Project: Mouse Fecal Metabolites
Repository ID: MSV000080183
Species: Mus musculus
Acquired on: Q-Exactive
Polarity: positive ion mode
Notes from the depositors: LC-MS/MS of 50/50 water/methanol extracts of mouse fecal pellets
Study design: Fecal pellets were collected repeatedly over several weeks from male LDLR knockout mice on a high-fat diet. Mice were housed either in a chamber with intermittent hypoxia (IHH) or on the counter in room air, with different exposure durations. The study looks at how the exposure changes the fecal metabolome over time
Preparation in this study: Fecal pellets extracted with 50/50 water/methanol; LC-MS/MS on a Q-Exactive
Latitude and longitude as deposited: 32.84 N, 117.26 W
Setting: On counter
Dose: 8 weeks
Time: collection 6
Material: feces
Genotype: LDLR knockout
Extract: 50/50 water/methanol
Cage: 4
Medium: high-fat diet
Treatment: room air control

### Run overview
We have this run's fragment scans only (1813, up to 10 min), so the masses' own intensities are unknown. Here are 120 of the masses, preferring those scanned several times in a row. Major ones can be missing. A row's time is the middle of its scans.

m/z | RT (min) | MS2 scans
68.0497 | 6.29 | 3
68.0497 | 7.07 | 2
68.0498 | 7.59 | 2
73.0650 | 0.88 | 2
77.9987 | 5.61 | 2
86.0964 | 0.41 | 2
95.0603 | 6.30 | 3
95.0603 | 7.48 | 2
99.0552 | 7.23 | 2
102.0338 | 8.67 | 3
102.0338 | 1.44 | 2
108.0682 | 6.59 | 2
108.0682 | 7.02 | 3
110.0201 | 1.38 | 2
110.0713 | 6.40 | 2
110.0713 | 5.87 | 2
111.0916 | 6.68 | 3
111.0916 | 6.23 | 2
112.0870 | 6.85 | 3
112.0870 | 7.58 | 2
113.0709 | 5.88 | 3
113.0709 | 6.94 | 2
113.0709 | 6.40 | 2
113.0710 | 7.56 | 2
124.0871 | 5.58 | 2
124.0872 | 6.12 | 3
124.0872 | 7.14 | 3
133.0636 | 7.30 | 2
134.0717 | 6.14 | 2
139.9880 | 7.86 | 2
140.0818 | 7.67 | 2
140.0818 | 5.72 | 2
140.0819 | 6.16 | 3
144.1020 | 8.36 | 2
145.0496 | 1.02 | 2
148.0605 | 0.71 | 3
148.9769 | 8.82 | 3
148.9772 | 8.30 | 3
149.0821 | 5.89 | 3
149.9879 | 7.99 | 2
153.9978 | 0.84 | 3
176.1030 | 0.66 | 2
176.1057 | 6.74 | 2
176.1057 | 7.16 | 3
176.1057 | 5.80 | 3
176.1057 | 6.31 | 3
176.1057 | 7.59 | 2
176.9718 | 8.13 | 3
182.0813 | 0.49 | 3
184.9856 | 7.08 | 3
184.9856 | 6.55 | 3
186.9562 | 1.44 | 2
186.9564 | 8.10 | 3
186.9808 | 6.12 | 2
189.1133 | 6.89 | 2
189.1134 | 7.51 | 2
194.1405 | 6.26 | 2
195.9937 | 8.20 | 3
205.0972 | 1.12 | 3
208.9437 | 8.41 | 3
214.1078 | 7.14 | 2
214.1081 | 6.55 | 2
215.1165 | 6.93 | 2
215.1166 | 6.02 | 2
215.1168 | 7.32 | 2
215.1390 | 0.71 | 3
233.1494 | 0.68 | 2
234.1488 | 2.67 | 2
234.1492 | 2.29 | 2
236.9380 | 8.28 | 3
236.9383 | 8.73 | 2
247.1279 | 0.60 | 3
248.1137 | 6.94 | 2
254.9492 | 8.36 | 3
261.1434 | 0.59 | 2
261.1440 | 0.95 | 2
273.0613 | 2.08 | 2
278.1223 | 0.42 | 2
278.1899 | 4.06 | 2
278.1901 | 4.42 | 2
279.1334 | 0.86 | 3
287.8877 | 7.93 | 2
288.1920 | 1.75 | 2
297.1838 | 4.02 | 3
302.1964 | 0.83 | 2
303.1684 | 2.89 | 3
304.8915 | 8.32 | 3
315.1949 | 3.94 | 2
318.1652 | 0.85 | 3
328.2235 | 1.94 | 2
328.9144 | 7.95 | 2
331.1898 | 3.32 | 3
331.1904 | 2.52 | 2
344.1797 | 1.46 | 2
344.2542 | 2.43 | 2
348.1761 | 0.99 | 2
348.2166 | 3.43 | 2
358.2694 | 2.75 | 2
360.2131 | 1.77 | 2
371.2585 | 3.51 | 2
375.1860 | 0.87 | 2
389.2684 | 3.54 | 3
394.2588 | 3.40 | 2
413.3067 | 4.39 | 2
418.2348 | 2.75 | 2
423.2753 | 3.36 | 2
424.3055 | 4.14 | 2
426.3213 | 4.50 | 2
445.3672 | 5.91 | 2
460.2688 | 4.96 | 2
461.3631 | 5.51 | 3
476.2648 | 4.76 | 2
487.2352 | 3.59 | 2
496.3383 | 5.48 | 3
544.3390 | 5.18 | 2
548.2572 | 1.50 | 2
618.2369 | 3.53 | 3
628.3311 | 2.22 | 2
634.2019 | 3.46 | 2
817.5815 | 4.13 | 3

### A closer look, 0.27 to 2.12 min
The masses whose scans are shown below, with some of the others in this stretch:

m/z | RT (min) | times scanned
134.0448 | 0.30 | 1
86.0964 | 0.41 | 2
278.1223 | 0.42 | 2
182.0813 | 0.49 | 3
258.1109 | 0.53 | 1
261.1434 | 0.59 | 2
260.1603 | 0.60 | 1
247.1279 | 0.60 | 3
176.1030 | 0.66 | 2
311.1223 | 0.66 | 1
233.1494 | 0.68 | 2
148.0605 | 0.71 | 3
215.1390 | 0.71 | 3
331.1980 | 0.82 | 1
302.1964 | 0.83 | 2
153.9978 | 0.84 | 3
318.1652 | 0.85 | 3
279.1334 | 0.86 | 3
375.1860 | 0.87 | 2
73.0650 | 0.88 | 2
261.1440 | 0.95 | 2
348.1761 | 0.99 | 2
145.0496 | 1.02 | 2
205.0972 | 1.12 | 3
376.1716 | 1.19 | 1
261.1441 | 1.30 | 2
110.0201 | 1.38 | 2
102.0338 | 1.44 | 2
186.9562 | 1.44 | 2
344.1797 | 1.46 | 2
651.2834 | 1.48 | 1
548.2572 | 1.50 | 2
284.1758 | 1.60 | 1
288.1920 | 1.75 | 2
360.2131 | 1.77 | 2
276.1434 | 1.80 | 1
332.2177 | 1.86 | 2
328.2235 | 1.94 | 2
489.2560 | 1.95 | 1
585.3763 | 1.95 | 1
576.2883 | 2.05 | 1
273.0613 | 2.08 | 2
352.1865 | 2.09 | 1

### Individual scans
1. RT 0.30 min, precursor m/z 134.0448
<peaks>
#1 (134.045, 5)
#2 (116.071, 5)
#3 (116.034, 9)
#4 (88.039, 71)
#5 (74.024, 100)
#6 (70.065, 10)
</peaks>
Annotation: Composition C4H8NO4+; not identified further. Likely class: Carboxylic acids and derivatives.
Assigned peaks:
74.024 C2H4NO2+
88.039 C3H6NO2+
116.034 C4H6NO3+
134.045 C4H8NO4+ precursor

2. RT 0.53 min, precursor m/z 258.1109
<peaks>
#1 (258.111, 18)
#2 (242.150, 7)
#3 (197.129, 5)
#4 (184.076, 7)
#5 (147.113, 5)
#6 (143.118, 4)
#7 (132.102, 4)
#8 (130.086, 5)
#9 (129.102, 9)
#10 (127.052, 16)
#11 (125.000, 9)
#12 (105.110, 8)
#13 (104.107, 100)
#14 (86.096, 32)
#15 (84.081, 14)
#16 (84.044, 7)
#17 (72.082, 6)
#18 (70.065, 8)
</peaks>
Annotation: Composition C8H21NO6P+; not identified further.
Assigned peaks:
70.065 C4H8N+
72.082 C4H10N+
84.044 C4H6NO+
84.081 C5H10N+
86.096 C5H12N+
104.107 C5H14NO+
125.000 C2H6O4P+
127.052 C3H12O3P+
130.086 C6H12NO2+
132.102 C6H14NO2+
258.111 C8H21NO6P+ precursor

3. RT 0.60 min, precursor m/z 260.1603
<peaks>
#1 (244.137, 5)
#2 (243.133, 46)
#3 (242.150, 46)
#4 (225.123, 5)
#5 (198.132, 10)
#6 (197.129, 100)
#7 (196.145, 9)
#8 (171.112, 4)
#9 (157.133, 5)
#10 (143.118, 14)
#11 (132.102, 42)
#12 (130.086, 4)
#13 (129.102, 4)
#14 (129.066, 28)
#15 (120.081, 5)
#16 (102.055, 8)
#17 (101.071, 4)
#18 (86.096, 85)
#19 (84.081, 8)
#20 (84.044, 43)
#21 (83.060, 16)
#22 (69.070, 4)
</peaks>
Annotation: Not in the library, but it fragments like gamma-Glutamylleucine (CC(C)CC(N=C(O)CCC(N)C(=O)O)C(=O)O) offset by -0.9840 = +HN -O. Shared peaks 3, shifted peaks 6. Ion C11H22N3O4+, neutral C11H21N3O4. The link is tentative.
Assigned peaks:
83.060 C4H7N2+
84.044 C4H6NO+
86.096 C5H12N+
101.071 C4H9N2O+
102.055 C4H8NO2+
129.066 C5H9N2O2+
132.102 C6H14NO2+
197.129 C10H17N2O2+
242.150 C11H20N3O3+
243.133 C11H19N2O4+

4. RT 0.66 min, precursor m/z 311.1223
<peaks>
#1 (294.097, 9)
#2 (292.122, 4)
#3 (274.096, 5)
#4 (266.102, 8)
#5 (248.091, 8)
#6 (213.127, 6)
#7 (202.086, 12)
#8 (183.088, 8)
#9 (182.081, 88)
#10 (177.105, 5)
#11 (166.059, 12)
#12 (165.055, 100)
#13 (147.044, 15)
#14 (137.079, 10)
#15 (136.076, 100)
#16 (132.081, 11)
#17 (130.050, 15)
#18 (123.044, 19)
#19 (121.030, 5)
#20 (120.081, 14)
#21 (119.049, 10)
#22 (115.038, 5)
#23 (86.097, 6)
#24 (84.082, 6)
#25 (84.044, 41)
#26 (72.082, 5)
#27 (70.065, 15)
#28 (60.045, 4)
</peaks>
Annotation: [M+H]+ of C14H18N2O6. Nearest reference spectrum Glutamyltyrosine, NC(CCC(O)=NC(Cc1ccc(O)cc1)C(=O)O)C(=O)O; the fit is partial, so an isomer is as likely. Alternative with the same formula: alpha-Glutamyl-Tyrosine (NC(CCC(=O)O)C(=O)NC(Cc1ccc(O)cc1)C(=O)O). Belongs to Organic acids and derivatives > Carboxylic acids and derivatives.
Assigned peaks:
84.044 C4H6NO+
119.049 C8H7O+
123.044 C7H7O2+
130.050 C5H8NO3+
136.076 C8H10NO+
147.044 C9H7O2+
165.055 C9H9O3+
182.081 C9H12NO3+
202.086 C12H12NO2+
248.091 C13H14NO4+
294.097 C14H16NO6+

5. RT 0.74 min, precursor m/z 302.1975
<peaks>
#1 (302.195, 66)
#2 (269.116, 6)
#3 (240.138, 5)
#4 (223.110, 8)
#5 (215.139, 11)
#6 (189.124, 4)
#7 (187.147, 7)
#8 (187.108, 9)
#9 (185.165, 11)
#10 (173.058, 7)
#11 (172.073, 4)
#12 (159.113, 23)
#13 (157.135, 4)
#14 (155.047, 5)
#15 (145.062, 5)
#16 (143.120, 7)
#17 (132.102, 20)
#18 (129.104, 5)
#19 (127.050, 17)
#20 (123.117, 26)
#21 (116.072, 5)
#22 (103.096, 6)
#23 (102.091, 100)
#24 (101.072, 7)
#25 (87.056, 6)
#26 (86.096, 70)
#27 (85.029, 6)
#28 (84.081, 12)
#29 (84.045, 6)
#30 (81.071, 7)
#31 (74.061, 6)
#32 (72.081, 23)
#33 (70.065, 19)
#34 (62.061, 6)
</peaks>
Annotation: Tentative composition C15H28NO5+.
Assigned peaks:
62.061 C2H8NO+
70.065 C4H8N+
72.081 C4H10N+
74.061 C3H8NO+
81.071 C6H9+
84.045 C4H6NO+
84.081 C5H10N+
85.029 C4H5O2+
86.096 C5H12N+
102.091 C5H12NO+
116.072 C5H10NO2+
123.117 C9H15+
132.102 C6H14NO2+
302.195 C15H28NO5+ precursor

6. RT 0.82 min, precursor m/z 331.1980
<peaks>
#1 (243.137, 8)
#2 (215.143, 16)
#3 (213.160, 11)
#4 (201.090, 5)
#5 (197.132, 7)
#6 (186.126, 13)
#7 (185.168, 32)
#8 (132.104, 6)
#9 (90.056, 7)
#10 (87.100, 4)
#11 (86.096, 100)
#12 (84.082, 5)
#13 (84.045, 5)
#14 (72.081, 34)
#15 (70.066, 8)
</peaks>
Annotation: Likely formula C14H26N4O5 ([M+H]+, ion C14H27N4O5+).
Assigned peaks:
70.066 C4H8N+
72.081 C4H10N+
84.045 C4H6NO+
84.082 C5H10N+
86.096 C5H12N+
90.056 C3H8NO2+
213.160 C11H21N2O2+
215.143 C13H17N3+•

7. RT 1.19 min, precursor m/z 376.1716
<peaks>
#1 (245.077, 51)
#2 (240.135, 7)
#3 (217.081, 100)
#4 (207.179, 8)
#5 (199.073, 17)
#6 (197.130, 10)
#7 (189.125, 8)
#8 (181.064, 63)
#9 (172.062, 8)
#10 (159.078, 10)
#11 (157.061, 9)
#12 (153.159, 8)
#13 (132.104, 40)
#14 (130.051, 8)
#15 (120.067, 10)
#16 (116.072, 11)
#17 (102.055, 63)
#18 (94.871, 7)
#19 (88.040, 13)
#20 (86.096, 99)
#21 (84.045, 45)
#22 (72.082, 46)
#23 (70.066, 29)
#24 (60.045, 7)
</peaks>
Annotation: Likely formula C15H25N3O8 ([M+H]+, ion C15H26N3O8+). Likely class: Polypeptides.
Chance of each structure for C15H25N3O8 [M+H]+:
Asp-Glu-Leu, CC(C)CC(NC(=O)C(CCC(=O)O)NC(=O)C(N)CC(=O)O)C(=O)O (0.10)
Asp-Glu-Ile, CCC(C)C(NC(=O)C(CCC(=O)O)NC(=O)C(N)CC(=O)O)C(=O)O (0.07)
Glu-Asp-Ile, CCC(C)C(NC(=O)C(CC(=O)O)NC(=O)C(N)CCC(=O)O)C(=O)O (0.04)
something else (0.79)
Assigned peaks:
60.045 C2H6NO+
70.066 C4H8N+
72.082 C4H10N+
84.045 C4H6NO+
86.096 C5H12N+
88.040 C3H6NO2+
102.055 C4H8NO2+
116.072 C5H10NO2+
157.061 C6H9N2O3+
181.064 C11H7N3+•
199.073 C11H9N3O+•
217.081 C8H13N2O5+
240.135 C11H18N3O3+
245.077 C9H13N2O6+

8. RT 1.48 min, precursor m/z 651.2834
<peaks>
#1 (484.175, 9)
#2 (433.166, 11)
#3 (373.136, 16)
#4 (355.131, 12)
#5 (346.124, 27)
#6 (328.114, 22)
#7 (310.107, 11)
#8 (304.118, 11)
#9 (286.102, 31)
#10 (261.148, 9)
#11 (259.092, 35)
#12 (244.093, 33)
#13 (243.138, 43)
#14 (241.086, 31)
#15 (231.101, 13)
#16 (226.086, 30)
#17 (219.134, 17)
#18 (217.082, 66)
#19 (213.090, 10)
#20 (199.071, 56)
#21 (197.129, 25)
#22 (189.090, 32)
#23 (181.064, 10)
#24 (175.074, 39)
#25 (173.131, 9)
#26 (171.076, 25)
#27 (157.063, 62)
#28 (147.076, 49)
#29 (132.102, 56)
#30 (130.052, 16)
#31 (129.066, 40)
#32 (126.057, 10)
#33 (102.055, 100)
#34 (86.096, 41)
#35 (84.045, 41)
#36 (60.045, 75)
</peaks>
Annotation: Likely formula C25H42N6O14 ([M+H]+, ion C25H43N6O14+).
Assigned peaks:
60.045 C2H6NO+
84.045 C4H6NO+
86.096 C5H12N+
102.055 C4H8NO2+
129.066 C5H9N2O2+
130.052 C8H6N2+•
132.102 C6H14NO2+
147.076 C5H11N2O3+
157.063 C9H7N3+•
171.076 C7H11N2O3+
181.064 C11H7N3+•
189.090 C10H11N3O+•
197.129 C10H17N2O2+
217.082 C8H13N2O5+
219.134 C9H19N2O4+
226.086 C14H12NO2+
231.101 C14H15O3+
241.086 C15H13O3+
243.138 C16H19O2+
244.093 C9H14N3O5+
259.092 C10H15N2O6+
261.148 C16H21O3+
484.175 C17H30N3O13+

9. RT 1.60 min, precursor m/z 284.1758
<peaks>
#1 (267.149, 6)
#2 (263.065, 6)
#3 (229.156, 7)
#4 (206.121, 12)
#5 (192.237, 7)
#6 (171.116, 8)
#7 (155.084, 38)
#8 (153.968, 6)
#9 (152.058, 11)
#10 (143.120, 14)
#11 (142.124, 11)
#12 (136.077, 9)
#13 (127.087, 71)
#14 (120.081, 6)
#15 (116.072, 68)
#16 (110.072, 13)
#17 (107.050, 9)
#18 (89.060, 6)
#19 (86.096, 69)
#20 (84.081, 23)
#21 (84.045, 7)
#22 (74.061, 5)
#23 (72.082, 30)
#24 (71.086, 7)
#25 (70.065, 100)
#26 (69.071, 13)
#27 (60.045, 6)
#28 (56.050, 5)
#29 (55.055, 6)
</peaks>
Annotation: Tentative composition C17H22N3O+.
Assigned peaks:
55.055 C4H7+
56.050 C3H6N+
60.045 C2H6NO+
69.071 C5H9+
70.065 C4H8N+
71.086 C5H11+
72.082 C4H10N+
74.061 C3H8NO+
84.045 C4H6NO+
84.081 C5H10N+
86.096 C5H12N+
107.050 C7H7O+
120.081 C8H10N+
127.087 C6H11N2O+
171.116 C13H15+
267.149 C17H19N2O+

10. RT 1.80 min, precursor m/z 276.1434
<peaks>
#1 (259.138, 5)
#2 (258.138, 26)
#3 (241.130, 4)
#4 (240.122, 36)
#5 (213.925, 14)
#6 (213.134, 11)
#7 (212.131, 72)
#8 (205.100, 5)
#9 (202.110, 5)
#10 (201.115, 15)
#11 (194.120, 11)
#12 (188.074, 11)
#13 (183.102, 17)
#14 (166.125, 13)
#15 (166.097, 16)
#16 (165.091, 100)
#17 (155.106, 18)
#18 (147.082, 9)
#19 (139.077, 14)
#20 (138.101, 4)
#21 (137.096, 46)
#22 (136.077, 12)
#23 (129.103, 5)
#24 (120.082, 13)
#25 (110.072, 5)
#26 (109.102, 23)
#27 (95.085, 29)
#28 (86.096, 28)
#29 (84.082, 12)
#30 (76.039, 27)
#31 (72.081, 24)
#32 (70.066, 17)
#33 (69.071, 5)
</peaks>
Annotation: Likely formula C12H21NO6 ([M+H]+, ion C12H22NO6+). Likely class: Carboxylic acids and derivatives.
Assigned peaks:
69.071 C5H9+
70.066 C4H8N+
72.081 C4H10N+
76.039 C2H6NO2+
84.082 C5H10N+
86.096 C5H12N+
95.085 C7H11+
137.096 C9H13O+
155.106 C9H15O2+
165.091 C10H13O2+
183.102 C10H15O3+
240.122 C12H18NO4+

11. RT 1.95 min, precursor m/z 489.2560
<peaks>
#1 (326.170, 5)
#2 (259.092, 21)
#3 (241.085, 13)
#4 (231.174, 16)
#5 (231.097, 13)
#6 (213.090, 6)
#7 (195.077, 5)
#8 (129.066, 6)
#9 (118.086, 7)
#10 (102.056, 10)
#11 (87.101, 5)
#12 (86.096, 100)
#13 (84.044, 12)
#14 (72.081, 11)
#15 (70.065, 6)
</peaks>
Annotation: Likely formula C21H36N4O9 ([M+H]+, ion C21H37N4O9+). Likely class: Polypeptides.
Assigned peaks:
70.065 C4H8N+
72.081 C4H10N+
84.044 C4H6NO+
86.096 C5H12N+
118.086 C5H12NO2+
129.066 C5H9N2O2+
195.077 C9H11N2O3+
213.090 C14H13O2+
231.097 C9H15N2O5+
231.174 C16H23O+
241.085 C15H13O3+
259.092 C10H15N2O6+
326.170 C15H24N3O5+

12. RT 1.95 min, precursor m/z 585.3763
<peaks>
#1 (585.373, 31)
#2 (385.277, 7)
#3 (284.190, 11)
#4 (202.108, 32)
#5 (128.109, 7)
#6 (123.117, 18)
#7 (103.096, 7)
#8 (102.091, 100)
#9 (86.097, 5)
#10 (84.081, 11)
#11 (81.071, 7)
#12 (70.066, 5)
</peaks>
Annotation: Tentative composition C30H53N2O9+.
Chance of each structure for C30H52N2O9 [M+H]+:
CC1(C)CC(OC(=O)CCC(=O)OC2CC(C)(C)N(CCOC(=O)CCC(=O)O)C(C)(C)C2)CC(C)(C)N1CCO (in silico) (0.10)
something else (0.90)
Assigned peaks:
70.066 C4H8N+
81.071 C6H9+
84.081 C5H10N+
86.097 C5H12N+
102.091 C5H12NO+
123.117 C9H15+
202.108 C9H16NO4+
284.190 C18H24N2O+•
585.373 C30H53N2O9+ precursor

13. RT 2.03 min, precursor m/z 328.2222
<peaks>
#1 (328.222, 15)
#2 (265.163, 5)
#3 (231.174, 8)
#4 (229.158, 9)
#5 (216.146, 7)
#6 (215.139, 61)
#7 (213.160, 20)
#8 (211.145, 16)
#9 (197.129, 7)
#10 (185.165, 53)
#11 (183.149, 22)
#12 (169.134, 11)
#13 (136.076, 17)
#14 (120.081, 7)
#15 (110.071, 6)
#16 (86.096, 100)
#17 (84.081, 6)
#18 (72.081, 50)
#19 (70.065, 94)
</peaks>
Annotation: Likely formula C16H29N3O4 ([M+H]+, ion C16H30N3O4+). Likely class: Carboxylic acids and derivatives.
Chance of each structure for C16H29N3O4 [M+H]+:
Ile-Val-Pro, CCC(C)C(N)C(=O)NC(C(=O)N1CCCC1C(=O)O)C(C)C (0.08)
Leu-Val-Pro, CC(C)CC(N)C(=O)NC(C(=O)N1CCCC1C(=O)O)C(C)C (0.05)
something else (0.87)
Assigned peaks:
70.065 C4H8N+
72.081 C4H10N+
84.081 C5H10N+
86.096 C5H12N+
110.071 C5H8N3+
120.081 C8H10N+
136.076 C8H10NO+
169.134 C9H17N2O+
183.149 C10H19N2O+
185.165 C10H21N2O+
197.129 C10H17N2O2+
211.145 C11H19N2O2+
213.160 C11H21N2O2+
215.139 C10H19N2O3+
328.222 C16H30N3O4+ precursor

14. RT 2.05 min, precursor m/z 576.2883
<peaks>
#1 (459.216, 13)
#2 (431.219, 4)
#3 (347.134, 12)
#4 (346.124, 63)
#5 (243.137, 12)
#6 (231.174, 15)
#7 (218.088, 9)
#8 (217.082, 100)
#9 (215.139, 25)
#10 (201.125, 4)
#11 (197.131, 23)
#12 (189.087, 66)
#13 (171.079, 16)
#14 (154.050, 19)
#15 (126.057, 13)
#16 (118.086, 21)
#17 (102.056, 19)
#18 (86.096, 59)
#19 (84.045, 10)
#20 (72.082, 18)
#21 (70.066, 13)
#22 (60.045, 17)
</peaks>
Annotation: Likely formula C24H41N5O11 ([M+H]+, ion C24H42N5O11+). Likely class: Carboxylic acids and derivatives.
Assigned peaks:
60.045 C2H6NO+
70.066 C4H8N+
72.082 C4H10N+
84.045 C4H6NO+
86.096 C5H12N+
118.086 C5H12NO2+
154.050 C7H8NO3+
171.079 C10H9N3+•
189.087 C7H13N2O4+
197.131 C15H17+
215.139 C10H19N2O3+
217.082 C8H13N2O5+
231.174 C16H23O+
243.137 C16H19O2+
346.124 C13H20N3O8+
347.134 C15H23O9+
431.219 C23H31N2O6+

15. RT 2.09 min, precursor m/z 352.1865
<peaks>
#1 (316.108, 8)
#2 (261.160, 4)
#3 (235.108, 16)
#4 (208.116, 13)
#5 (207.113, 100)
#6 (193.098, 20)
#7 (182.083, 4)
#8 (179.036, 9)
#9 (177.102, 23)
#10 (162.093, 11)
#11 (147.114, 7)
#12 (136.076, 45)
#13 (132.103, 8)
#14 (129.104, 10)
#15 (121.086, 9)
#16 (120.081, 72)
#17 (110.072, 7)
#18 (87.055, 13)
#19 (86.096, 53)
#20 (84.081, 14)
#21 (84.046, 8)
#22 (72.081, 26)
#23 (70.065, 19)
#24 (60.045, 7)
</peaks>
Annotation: Likely formula C17H25N3O5 ([M+H]+, ion C17H26N3O5+).
Assigned peaks:
60.045 C2H6NO+
70.065 C4H8N+
72.081 C4H10N+
84.081 C5H10N+
86.096 C5H12N+
87.055 C3H7N2O+
110.072 C5H8N3+
120.081 C8H10N+
136.076 C8H10NO+
177.102 C10H13N2O+
193.098 C10H13N2O2+
207.113 C11H15N2O2+
235.108 C12H15N2O3+
261.160 C15H21N2O2+

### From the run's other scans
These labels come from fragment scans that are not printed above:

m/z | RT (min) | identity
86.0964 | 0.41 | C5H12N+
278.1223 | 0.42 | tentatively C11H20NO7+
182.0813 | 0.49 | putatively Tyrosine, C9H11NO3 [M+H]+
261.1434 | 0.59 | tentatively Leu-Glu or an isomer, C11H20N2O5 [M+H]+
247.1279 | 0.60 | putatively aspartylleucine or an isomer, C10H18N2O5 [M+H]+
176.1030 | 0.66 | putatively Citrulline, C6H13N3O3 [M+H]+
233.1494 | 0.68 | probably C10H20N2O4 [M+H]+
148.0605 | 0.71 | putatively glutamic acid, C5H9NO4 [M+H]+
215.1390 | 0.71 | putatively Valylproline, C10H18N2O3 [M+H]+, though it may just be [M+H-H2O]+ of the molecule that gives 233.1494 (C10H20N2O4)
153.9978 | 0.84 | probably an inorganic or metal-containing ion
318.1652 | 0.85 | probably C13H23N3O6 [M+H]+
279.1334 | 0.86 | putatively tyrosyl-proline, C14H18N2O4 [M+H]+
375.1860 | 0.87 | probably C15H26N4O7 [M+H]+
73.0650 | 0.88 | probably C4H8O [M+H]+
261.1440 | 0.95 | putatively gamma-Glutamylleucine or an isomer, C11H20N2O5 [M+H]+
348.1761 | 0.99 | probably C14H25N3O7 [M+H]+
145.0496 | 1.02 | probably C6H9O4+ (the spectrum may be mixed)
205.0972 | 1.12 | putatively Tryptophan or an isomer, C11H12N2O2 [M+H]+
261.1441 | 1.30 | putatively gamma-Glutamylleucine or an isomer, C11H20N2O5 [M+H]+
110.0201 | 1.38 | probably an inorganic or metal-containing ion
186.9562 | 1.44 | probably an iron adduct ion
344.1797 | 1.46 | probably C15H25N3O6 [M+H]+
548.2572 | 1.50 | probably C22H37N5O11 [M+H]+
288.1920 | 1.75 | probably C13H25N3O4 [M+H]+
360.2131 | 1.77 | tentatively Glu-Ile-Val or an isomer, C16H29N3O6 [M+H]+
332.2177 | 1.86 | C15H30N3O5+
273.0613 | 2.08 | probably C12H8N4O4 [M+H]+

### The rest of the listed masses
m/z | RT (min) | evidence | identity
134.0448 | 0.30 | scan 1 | C4H8NO4+
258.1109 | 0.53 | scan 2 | C8H21NO6P+
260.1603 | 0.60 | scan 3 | C11H22N3O4+
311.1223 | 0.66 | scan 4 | tentatively Glutamyltyrosine or an isomer, C14H18N2O6 [M+H]+
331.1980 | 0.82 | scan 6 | probably C14H26N4O5 [M+H]+
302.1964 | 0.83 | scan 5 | tentatively C15H28NO5+
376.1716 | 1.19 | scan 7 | probably C15H25N3O8 [M+H]+
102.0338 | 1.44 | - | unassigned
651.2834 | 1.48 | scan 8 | probably C25H42N6O14 [M+H]+
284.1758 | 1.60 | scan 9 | tentatively C17H22N3O+
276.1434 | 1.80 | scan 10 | probably C12H21NO6 [M+H]+
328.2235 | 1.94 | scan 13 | probably C16H29N3O4 [M+H]+
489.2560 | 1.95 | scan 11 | probably C21H36N4O9 [M+H]+
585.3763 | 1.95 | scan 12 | tentatively C30H53N2O9+
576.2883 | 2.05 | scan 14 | probably C24H41N5O11 [M+H]+
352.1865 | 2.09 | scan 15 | probably C17H25N3O5 [M+H]+